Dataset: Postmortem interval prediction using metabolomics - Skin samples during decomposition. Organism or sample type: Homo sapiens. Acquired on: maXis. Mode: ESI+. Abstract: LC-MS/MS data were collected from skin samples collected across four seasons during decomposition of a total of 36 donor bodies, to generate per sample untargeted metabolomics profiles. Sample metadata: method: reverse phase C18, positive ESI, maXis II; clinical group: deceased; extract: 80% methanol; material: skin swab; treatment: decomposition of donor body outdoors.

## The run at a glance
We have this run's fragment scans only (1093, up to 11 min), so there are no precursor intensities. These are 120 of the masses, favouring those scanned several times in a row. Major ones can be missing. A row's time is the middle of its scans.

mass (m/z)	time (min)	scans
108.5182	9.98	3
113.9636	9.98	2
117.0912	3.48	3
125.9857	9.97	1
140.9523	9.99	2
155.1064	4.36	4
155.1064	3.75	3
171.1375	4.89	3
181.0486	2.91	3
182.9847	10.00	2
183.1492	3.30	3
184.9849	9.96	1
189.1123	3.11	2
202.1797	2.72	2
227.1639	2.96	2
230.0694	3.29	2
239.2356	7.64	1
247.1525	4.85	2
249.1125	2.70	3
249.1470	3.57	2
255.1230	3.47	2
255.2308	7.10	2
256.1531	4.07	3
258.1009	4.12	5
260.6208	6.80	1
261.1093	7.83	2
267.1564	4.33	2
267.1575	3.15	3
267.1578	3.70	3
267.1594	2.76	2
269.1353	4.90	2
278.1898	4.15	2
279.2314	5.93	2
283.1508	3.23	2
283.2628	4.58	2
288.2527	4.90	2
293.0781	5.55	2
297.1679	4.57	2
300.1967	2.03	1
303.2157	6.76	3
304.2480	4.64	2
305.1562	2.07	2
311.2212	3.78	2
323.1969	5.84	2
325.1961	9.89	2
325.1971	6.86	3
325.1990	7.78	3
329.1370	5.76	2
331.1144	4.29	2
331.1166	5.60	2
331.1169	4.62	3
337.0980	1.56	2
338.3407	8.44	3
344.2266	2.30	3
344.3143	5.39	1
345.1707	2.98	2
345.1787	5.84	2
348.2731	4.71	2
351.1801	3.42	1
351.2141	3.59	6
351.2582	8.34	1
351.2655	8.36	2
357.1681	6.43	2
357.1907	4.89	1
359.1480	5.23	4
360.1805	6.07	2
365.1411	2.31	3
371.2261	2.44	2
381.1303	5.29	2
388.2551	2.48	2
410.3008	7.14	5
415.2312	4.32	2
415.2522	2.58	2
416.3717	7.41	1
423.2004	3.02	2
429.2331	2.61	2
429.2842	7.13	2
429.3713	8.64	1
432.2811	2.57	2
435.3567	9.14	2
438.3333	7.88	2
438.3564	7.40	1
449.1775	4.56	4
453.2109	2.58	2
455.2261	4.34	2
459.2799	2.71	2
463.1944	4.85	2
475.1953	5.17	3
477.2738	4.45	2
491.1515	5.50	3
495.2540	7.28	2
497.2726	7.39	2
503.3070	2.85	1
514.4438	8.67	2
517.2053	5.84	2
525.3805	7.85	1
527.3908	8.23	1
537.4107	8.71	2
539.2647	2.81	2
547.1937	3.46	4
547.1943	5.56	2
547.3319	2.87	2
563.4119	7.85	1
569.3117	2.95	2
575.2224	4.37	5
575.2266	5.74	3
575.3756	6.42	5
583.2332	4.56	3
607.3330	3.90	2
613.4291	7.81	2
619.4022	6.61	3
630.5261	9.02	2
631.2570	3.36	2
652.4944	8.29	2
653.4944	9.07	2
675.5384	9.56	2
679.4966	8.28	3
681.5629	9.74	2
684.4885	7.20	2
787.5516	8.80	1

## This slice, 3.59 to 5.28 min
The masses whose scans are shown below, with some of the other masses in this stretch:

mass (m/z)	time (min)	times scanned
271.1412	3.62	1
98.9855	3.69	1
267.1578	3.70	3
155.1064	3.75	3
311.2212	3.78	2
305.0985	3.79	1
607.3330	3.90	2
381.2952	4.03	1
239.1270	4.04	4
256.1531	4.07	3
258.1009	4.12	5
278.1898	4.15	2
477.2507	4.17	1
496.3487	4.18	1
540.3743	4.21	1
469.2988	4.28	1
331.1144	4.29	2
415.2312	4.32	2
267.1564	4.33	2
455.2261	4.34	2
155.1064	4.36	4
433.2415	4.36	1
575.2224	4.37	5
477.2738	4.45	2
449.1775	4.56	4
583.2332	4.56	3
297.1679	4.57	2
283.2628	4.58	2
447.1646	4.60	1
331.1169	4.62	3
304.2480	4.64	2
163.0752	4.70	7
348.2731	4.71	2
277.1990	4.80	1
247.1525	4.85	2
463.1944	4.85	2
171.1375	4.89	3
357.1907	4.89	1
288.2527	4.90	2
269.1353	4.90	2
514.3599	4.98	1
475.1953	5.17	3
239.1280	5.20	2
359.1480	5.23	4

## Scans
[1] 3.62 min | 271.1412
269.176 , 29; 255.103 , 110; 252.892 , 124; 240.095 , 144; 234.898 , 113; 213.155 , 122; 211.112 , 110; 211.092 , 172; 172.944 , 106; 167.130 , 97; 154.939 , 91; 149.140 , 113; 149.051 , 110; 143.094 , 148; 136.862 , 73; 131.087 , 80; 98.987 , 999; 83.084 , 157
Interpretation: Fragments with one fitting formula: 149.140 C5H17N4O+, 83.084 C6H11+. Formula: undetermined. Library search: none.

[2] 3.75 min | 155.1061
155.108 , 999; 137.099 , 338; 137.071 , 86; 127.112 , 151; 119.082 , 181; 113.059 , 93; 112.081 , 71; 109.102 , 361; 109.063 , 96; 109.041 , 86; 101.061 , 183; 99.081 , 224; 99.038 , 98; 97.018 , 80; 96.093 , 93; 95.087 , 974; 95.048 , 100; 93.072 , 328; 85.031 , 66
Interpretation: Likely formula C9H14O2 ([M+H]+, ion C9H15O2+).
Assigned peaks:
95.048 = C6H7O+ loss of C3H8O
95.087 = C7H11+ loss of C2H4O2
99.081 = C6H11O+ loss of C3H4O
101.061 = C5H9O2+ loss of C4H6
109.063 = C7H9O+ loss of C2H6O
109.102 = C8H13+ loss of CH2O2
113.059 = C6H9O2+ loss of C3H6
127.112 = C8H15O+ loss of CO
155.108 = C9H15O2+ precursor
Candidates for C9H14O2 [M+H]+, with the chance of each:
0.33 Octahydrocoumarin, trans-(-)-, O=C1CCC2CCCCC2O1
0.18 5-pent-1-enyloxolan-2-one, CCCC=CC1CCC(=O)O1
0.05 5-(3-methylbut-1-enyl)oxolan-2-one, CC(C)C=CC1CCC(=O)O1
0.03 5-(2,2-dimethylcyclopropyl)oxolan-2-one, CC1(C)CC1C1CCC(=O)O1
0.41 something else

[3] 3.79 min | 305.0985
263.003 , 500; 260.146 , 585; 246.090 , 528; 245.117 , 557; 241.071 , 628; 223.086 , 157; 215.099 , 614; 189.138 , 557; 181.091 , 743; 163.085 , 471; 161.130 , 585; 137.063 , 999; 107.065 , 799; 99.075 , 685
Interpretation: Ranked ion formulas (unconfirmed): C12H21N2O3S2+ 0.13. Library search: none.

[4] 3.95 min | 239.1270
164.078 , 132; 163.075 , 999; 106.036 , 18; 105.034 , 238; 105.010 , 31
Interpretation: Likely formula C13H18O4 ([M+H]+, ion C13H19O4+).
Assigned peaks:
105.034 = C7H5O+
163.075 = C10H11O2+ loss of C3H8O2

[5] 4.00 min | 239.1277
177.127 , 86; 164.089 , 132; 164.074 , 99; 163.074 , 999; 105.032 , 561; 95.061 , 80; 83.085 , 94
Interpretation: Likely formula C13H18O4 ([M+H]+, ion C13H19O4+).
Assigned peaks:
83.085 = C6H11+
105.032 = C7H5O+
163.074 = C10H11O2+ loss of C3H8O2
177.127 = C12H17O+ loss of CH2O3

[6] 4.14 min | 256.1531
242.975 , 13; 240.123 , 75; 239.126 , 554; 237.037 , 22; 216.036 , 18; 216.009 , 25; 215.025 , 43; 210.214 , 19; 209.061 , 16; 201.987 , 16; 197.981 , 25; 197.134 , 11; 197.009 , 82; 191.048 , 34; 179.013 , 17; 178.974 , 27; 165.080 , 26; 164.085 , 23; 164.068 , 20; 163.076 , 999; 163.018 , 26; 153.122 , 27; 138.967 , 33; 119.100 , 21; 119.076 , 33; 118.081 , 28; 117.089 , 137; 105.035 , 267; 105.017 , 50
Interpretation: Likely formula C13H18O4 ([M+NH4]+, ion C13H22NO4+).
Assigned peaks:
105.017 = C3H5O4+
105.035 = C7H5O+
163.076 = C10H11O2+
239.126 = C13H19O4+ loss of NH3
240.123 = C12H18NO4+ loss of CH4
Candidates for C13H18O4 [M+NH4]+, with the chance of each:
0.28 1-(2-hydroxypropoxy)propan-2-yl benzoate, CC(O)COCC(C)OC(=O)c1ccccc1
0.09 1-(1-hydroxypropan-2-yloxy)propan-2-yl benzoate, CC(CO)OCC(C)OC(=O)c1ccccc1
0.07 2-(2-hydroxypropoxy)propyl benzoate, CC(O)COC(C)COC(=O)c1ccccc1
0.03 2-(1-hydroxypropan-2-yloxy)propyl benzoate, CC(CO)OC(C)COC(=O)c1ccccc1
0.53 something else

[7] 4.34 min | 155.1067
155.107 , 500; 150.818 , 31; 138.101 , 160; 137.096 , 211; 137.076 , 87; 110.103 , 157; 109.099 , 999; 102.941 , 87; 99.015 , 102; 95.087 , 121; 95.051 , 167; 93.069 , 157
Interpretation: Likely formula C9H14O2 ([M+H]+, ion C9H15O2+).
Assigned peaks:
93.069 = C7H9+ loss of C2H6O2
95.051 = C6H7O+ loss of C3H8O
95.087 = C7H11+ loss of C2H4O2
109.099 = C8H13+ loss of CH2O2
137.096 = C9H13O+ loss of H2O
155.107 = C9H15O2+ precursor
Candidates for C9H14O2 [M+H]+, with the chance of each:
0.43 2-nonen-4-olide, CCCCCC1C=CC(=O)O1
0.05 2-butan-2-yl-2,3-dihydropyran-6-one, CCC(C)C1CC=CC(=O)O1
0.03 2-butyl-3-methyl-2H-furan-5-one, CCCCC1OC(=O)C=C1C
0.49 something else

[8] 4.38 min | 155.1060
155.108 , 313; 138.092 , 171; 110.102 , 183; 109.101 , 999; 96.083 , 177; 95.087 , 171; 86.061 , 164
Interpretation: The ion is C9H15O2+.
Assigned peaks:
95.087 = C7H11+ loss of C2H4O2
109.101 = C8H13+ loss of CH2O2
155.108 = C9H15O2+ precursor
Candidates for C9H14O2 [M+H]+, with the chance of each:
0.11 4,4-dimethyl-6-oxabicyclo[3.2.1]octan-7-one, CC1(C)CCC2CC1OC2=O
0.05 Boschnialactone, CC1CCC2CC(=O)OCC12
0.04 CC1=C(O)C(=O)CC(C)(C)C1
0.80 something else

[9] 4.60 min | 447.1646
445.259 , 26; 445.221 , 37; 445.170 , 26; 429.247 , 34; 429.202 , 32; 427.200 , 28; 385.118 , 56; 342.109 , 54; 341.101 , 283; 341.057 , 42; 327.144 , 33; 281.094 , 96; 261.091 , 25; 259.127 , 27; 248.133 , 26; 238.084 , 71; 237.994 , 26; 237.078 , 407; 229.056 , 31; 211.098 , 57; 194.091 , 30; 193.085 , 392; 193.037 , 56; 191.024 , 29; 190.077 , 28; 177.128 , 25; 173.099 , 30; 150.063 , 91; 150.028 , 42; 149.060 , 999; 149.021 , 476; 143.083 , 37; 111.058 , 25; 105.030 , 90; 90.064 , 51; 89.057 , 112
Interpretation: Likely formula C23H26O9 ([M+H]+, ion C23H27O9+). Class: Benzene and substituted derivatives.
Assigned peaks:
149.060 = C9H9O2+
193.085 = C11H13O3+
211.098 = C11H15O4+
237.078 = C12H13O5+
281.094 = C21H13O+
341.101 = C19H17O6+
Candidates for C23H26O9 [M+H]+, with the chance of each:
0.22 O=C(OCCOCCOC(=O)c1ccccc1C(=O)OCCOCCO)c1ccccc1 (in silico)
0.78 something else

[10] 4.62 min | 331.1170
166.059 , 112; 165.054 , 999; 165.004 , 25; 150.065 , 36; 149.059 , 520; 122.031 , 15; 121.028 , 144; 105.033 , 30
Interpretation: Likely formula C18H18O6 ([M+H]+, ion C18H19O6+).
Assigned peaks:
121.028 = C7H5O2+
149.059 = C9H9O2+
165.054 = C9H9O3+
Candidates for C18H18O6 [M+H]+, with the chance of each:
0.15 O=C(OCCOCCOC(=O)c1ccc(O)cc1)c1ccccc1 (in silico)
0.03 O=C(OCCOCCOC(=O)c1ccccc1O)c1ccccc1 (in silico)
0.82 something else

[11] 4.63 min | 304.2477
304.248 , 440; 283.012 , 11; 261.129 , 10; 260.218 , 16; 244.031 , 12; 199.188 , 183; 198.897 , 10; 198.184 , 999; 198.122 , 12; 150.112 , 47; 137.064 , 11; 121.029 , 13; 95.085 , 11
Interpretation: Likely formula C16H33NO4 ([M+H]+, ion C16H34NO4+).
Assigned peaks:
150.112 = C6H16NO3+
198.184 = C12H24NO+
304.248 = C16H34NO4+ precursor
Candidates for C16H33NO4 [M+H]+, with the chance of each:
0.23 CCCCCCCCCC(=O)NCCOCCOCCO (in silico)
0.77 something else

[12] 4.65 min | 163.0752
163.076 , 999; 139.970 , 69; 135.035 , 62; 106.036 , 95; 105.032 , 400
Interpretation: The ion is C10H11O2+. Possibly formed in the source.
Assigned peaks:
105.032 = C7H5O+ loss of C3H6O
163.076 = C10H11O2+ precursor

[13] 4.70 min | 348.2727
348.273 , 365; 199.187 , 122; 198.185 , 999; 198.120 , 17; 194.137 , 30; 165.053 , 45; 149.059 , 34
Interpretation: Likely formula C18H37NO5 ([M+H]+, ion C18H38NO5+).
Assigned peaks:
198.185 = C12H24NO+
348.273 = C18H38NO5+ precursor
Candidates for C18H37NO5 [M+H]+, with the chance of each:
0.23 CCCCCCCCCC(=O)NCCOCCOCCOCCO (in silico)
0.77 something else

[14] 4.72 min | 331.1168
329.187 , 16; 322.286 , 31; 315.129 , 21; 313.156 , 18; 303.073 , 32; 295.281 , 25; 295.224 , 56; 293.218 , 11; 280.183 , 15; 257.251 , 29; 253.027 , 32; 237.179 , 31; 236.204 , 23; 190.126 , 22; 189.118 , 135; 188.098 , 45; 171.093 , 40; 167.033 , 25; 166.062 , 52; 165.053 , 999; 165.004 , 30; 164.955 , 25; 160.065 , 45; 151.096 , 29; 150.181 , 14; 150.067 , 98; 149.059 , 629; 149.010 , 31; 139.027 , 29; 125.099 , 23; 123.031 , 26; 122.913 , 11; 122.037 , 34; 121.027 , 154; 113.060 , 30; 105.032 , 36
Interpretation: Likely formula C18H18O6 ([M+H]+, ion C18H19O6+). Class: Benzene and substituted derivatives.
Assigned peaks:
121.027 = C7H5O2+
149.059 = C9H9O2+
165.053 = C9H9O3+
Candidates for C18H18O6 [M+H]+, with the chance of each:
0.09 O=C(OCCOCCOC(=O)c1ccc(O)cc1)c1ccccc1 (in silico)
0.05 O=C(OCCOCCOC(=O)c1ccccc1O)c1ccccc1 (in silico)
0.86 something else

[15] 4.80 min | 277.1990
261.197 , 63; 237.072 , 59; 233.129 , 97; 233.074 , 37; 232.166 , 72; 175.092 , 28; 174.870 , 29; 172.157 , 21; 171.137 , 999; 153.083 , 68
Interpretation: Ranked ion formulas (unconfirmed): C14H29O5+ 0.34. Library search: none.

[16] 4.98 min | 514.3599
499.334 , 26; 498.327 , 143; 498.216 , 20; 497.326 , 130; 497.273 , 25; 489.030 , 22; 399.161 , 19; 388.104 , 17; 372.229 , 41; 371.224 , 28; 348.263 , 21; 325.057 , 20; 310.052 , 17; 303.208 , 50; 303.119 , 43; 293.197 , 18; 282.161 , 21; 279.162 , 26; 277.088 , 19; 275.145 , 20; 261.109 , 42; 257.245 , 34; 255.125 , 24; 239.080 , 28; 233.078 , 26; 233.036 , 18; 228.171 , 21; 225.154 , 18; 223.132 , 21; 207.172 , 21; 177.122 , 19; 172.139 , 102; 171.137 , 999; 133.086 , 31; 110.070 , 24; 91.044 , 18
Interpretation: Likely formula C24H48O10 ([M+NH4]+, ion C24H52NO10+).
Assigned peaks:
171.137 = C10H19O2+
498.327 = C23H48NO10+ loss of CH4
Candidates for C24H48O10 [M+NH4]+, with the chance of each:
0.42 CCCCCCCC(=O)OCCOCCOCCOCCOCCOCCOCCOCCO
0.23 CCCCC(CC)C(=O)OCCOCCOCCOCCOCCOCCOCCOCCO
0.35 something else

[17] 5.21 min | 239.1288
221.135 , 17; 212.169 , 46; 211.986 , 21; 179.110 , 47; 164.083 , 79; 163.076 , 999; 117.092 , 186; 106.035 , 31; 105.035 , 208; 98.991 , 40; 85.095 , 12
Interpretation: Likely formula C13H18O4 ([M+H]+, ion C13H19O4+).
Assigned peaks:
105.035 = C7H5O+
117.092 = C6H13O2+
163.076 = C10H11O2+ loss of C3H8O2

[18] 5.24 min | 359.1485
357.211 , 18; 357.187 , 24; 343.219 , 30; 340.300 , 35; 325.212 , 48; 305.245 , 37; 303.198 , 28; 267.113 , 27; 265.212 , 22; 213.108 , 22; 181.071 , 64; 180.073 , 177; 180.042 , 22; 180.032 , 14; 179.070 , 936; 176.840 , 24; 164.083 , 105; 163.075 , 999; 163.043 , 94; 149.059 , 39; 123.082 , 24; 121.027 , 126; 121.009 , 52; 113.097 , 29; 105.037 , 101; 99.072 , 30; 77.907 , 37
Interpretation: Likely formula C20H22O6 ([M+H]+, ion C20H23O6+).
Assigned peaks:
121.027 = C7H5O2+
163.075 = C10H11O2+
179.070 = C10H11O3+
181.071 = C6H13O6+

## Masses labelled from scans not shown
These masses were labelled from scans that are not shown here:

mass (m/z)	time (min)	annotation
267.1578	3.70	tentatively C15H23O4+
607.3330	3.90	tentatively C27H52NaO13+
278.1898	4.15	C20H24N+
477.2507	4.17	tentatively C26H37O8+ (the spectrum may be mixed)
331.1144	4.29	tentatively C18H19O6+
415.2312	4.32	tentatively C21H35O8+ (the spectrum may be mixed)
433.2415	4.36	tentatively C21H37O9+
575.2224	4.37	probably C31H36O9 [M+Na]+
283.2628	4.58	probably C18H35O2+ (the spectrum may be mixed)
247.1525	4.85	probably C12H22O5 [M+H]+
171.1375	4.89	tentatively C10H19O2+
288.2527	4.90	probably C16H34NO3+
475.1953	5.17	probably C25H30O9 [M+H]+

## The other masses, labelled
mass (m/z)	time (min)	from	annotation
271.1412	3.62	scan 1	unassigned
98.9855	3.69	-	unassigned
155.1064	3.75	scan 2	probably C9H14O2 [M+H]+
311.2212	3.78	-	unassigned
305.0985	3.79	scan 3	unassigned
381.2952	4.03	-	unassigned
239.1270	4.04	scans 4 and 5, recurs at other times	probably C13H18O4 [M+H]+ (perhaps background, or a peak's tail)
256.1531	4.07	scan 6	probably C13H18O4 [M+NH4]+
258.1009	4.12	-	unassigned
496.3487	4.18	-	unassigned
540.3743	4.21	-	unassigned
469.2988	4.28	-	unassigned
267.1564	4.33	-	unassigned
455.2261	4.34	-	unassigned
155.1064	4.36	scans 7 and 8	probably C9H14O2 [M+H]+
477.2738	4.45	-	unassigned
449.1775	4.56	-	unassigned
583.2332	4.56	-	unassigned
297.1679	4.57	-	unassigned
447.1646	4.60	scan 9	probably C23H26O9 [M+H]+
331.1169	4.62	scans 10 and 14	probably C18H18O6 [M+H]+
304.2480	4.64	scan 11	probably C16H33NO4 [M+H]+
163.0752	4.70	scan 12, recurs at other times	C10H11O2+ (perhaps background, or a peak's tail)
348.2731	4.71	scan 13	probably C18H37NO5 [M+H]+
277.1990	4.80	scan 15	unassigned
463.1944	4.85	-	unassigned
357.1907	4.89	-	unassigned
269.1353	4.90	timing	probably [M+Na]+ of the molecule that gives 247.1525 (C12H22O5)
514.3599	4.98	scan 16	probably C24H48O10 [M+NH4]+
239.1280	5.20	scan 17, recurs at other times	probably C13H18O4 [M+H]+ (perhaps background, or a peak's tail)
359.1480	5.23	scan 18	probably C20H22O6 [M+H]+

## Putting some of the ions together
- At 4.85 min, 2 masses probably come from one molecule, C12H22O5: 247.1525 [M+H]+ and 269.1353 [M+Na]+.